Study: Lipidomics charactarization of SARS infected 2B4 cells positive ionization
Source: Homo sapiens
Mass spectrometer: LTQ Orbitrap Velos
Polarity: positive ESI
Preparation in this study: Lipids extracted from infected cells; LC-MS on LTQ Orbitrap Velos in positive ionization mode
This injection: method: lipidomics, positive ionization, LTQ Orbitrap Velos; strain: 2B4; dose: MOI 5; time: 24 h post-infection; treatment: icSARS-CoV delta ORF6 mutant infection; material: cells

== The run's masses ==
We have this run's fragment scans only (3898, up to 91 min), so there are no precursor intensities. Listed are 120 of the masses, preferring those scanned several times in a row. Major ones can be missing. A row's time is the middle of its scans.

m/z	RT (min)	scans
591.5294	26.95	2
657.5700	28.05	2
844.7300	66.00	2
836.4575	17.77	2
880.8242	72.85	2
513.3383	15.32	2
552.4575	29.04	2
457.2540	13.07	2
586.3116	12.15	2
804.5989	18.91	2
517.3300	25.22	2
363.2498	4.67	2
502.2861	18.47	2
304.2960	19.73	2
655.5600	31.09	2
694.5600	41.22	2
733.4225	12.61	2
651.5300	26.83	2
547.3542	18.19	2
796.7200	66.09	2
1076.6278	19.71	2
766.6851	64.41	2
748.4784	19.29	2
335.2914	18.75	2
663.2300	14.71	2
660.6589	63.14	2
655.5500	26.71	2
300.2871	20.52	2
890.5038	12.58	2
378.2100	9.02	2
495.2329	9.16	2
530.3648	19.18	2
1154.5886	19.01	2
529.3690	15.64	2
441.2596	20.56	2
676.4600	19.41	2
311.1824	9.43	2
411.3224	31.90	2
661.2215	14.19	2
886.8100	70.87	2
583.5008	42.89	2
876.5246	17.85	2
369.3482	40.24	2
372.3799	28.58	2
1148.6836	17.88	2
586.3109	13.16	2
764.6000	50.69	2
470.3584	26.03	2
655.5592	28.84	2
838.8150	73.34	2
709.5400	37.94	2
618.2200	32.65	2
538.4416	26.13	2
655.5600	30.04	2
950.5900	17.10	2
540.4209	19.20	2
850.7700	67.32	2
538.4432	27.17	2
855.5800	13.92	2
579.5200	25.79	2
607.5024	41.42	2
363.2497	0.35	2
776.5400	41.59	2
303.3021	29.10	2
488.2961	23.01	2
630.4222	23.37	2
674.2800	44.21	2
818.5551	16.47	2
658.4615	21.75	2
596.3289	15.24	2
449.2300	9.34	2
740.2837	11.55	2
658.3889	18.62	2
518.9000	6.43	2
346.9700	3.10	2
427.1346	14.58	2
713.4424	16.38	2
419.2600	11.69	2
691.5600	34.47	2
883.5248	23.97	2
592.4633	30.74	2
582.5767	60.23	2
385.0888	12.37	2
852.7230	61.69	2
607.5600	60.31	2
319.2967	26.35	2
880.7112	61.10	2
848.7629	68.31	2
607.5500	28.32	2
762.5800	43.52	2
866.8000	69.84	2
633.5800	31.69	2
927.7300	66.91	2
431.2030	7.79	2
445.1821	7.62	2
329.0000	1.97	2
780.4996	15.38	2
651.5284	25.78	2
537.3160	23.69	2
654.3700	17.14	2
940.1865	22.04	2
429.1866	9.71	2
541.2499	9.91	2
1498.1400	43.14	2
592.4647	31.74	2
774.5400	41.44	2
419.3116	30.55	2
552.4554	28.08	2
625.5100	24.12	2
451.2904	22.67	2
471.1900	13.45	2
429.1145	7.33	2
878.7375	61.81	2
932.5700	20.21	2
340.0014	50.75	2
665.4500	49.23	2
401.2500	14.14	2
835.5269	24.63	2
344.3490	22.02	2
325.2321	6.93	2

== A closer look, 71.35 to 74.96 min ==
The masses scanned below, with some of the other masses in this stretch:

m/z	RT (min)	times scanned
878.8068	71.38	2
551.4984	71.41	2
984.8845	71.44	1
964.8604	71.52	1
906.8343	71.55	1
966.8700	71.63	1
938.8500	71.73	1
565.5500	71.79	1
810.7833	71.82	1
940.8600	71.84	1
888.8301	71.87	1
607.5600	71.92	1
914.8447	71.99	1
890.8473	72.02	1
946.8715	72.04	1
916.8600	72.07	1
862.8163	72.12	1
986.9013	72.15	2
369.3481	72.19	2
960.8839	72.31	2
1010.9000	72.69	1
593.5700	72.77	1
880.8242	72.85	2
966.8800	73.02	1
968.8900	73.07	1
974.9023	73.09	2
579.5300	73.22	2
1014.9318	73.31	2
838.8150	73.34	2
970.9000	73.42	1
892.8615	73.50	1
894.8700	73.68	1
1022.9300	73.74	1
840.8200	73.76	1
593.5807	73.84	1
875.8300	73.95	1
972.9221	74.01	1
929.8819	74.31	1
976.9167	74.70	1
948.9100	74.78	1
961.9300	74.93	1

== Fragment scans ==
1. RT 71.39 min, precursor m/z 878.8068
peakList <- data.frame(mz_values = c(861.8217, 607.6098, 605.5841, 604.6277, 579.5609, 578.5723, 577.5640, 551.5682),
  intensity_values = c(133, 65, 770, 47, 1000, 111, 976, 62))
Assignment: The ion is C55H108NO6+. A better scan would help confirm this.

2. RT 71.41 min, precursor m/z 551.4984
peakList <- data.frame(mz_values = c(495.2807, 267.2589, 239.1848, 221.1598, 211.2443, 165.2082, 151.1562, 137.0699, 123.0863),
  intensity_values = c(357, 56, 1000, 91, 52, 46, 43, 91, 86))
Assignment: The ion is C35H67O4+. A better scan would help confirm this.

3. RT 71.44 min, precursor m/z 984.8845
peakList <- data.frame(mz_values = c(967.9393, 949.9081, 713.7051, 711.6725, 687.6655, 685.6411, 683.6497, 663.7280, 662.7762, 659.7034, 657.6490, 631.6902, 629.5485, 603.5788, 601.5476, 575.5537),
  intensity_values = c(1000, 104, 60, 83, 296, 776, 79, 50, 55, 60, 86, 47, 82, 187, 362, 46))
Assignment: Best ion formula, uncertain: C63H118NO6+. A better scan would help confirm this.

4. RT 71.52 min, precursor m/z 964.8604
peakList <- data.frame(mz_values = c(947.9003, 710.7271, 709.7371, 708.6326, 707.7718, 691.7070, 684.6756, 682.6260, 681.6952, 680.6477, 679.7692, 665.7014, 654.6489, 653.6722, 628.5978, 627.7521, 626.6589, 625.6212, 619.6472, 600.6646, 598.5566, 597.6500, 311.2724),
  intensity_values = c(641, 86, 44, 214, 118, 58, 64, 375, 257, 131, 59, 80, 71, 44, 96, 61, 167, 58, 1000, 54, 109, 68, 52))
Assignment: Best ion formula, uncertain: C63H114NO5+. This ion alone may not settle the call.

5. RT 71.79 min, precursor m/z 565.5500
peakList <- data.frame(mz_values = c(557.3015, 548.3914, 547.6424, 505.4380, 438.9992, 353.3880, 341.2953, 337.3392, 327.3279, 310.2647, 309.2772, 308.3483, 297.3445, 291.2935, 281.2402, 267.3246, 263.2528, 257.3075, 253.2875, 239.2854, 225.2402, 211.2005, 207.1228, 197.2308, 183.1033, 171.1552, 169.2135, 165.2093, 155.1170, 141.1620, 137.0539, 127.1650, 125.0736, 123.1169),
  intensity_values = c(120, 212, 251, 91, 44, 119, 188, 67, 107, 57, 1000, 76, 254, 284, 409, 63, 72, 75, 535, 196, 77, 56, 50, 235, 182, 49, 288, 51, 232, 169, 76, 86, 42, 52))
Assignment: Best ion formula, uncertain: C37H73O3+.

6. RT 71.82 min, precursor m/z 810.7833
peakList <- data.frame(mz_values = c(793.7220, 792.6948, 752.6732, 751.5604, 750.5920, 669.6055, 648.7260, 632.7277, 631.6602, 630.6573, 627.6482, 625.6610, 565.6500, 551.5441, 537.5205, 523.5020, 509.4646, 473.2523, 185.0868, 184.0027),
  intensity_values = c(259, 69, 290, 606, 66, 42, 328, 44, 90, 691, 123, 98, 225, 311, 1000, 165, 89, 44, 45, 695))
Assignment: Best ion formula, uncertain: C51H104NO5+.

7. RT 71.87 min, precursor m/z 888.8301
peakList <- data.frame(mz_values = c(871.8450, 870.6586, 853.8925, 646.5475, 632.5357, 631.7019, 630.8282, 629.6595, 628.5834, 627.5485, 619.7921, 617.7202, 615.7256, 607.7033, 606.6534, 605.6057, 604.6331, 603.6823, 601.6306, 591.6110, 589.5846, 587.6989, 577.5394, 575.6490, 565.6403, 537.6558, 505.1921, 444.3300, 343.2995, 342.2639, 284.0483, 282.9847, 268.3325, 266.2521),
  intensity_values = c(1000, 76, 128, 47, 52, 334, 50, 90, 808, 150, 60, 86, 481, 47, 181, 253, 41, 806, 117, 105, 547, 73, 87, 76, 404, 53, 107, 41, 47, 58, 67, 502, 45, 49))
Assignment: Best ion formula, uncertain: C57H110NO5+.

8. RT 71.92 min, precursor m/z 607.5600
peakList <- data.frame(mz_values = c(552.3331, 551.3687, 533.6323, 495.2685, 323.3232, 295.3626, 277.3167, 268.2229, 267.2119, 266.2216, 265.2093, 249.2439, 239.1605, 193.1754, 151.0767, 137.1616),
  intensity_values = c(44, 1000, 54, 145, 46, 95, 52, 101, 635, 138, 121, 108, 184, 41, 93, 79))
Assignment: The ion is C39H75O4+. A better scan would help confirm this.

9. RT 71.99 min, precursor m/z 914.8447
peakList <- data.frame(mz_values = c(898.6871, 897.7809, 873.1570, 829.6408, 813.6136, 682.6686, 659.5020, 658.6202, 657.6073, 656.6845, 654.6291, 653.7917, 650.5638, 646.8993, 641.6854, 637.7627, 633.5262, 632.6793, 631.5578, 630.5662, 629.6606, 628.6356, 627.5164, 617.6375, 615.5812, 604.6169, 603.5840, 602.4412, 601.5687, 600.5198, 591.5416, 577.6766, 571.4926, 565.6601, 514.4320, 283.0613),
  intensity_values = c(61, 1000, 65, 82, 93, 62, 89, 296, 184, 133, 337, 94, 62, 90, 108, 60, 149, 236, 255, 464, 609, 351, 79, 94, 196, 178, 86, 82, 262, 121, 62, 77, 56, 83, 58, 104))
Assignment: Best ion formula, uncertain: C59H112NO5+. This ion alone may not settle the call.

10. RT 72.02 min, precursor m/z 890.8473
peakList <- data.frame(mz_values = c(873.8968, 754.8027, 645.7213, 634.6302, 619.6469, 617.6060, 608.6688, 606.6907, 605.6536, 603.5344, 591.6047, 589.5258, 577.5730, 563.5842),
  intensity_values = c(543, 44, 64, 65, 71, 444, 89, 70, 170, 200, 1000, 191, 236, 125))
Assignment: Best ion formula, uncertain: C57H112NO5+. A better scan would help confirm this.

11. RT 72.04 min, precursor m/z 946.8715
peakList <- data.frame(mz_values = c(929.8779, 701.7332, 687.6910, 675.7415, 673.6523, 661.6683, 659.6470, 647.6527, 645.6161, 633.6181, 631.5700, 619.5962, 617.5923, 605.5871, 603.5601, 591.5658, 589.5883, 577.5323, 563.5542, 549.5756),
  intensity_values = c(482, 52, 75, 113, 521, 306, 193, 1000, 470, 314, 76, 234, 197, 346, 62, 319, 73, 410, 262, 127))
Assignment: Best ion formula, uncertain: C60H116NO6+.

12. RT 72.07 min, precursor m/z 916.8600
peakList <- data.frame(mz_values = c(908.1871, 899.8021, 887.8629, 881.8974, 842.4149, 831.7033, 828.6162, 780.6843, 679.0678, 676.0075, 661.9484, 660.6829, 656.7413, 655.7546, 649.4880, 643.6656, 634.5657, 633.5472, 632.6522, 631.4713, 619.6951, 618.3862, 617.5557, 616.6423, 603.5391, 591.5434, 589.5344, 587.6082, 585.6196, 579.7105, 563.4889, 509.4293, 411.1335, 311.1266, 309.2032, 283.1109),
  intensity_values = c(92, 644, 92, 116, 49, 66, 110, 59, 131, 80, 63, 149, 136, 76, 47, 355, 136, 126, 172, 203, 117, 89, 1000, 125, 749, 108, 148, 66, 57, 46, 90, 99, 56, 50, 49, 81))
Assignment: Best ion formula, uncertain: C59H114NO5+.

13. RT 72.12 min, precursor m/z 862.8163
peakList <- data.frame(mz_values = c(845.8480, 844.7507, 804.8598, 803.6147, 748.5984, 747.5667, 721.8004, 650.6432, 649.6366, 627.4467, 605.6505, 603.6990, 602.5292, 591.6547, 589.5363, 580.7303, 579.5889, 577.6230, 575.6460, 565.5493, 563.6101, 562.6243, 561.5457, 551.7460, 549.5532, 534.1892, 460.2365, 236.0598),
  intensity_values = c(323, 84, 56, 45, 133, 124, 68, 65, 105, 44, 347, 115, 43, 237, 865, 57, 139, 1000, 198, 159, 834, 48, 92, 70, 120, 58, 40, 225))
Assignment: Best ion formula, uncertain: C55H108NO5+. A better scan would help confirm this.

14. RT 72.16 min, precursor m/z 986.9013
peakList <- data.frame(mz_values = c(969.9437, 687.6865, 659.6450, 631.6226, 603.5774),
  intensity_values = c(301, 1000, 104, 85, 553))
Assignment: Best ion formula, uncertain: C63H120NO6+.

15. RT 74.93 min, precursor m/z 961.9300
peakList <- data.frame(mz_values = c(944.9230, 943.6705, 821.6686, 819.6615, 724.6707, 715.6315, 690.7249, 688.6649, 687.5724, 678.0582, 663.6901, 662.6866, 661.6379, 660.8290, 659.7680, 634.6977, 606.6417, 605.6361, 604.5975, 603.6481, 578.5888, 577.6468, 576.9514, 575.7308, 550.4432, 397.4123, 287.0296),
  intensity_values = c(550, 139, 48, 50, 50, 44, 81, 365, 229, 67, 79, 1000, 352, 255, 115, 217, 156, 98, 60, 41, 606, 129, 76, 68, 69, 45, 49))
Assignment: Best ion formula, uncertain: C62H122NO5+. What was isolated is the M+1 isotope of that ion.

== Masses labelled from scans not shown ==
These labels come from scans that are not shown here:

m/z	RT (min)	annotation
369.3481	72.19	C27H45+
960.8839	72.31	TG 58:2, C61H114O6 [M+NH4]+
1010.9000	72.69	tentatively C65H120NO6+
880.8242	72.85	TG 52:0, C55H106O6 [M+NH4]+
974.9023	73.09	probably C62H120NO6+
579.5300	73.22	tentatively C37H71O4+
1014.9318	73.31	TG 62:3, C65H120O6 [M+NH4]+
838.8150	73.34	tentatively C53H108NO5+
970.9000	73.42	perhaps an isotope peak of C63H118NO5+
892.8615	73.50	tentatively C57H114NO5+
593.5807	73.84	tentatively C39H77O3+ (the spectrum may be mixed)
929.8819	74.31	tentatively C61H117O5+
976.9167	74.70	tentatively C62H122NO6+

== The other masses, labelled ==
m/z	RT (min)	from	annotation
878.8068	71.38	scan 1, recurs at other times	probably C55H108NO6+ (perhaps background, or a peak's tail)
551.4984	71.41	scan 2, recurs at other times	probably C35H67O4+ (perhaps background, or a peak's tail)
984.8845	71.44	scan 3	tentatively C63H118NO6+
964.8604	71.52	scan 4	tentatively C63H114NO5+
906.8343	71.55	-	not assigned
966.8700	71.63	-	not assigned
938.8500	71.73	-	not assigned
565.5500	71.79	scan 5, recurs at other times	tentatively C37H73O3+ (perhaps background, or a peak's tail)
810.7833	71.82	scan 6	tentatively C51H104NO5+
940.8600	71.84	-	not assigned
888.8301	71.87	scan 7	tentatively C57H110NO5+
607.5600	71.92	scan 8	probably C39H75O4+
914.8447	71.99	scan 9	tentatively C59H112NO5+
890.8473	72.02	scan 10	tentatively C57H112NO5+
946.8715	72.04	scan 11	tentatively C60H116NO6+
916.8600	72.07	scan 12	tentatively C59H114NO5+
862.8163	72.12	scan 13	tentatively C55H108NO5+
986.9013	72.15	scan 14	tentatively C63H120NO6+
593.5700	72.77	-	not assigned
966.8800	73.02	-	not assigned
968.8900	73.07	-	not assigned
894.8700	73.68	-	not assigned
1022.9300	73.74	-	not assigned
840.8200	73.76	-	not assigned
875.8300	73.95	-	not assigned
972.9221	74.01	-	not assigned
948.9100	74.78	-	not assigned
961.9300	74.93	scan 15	perhaps an isotope peak of C62H122NO5+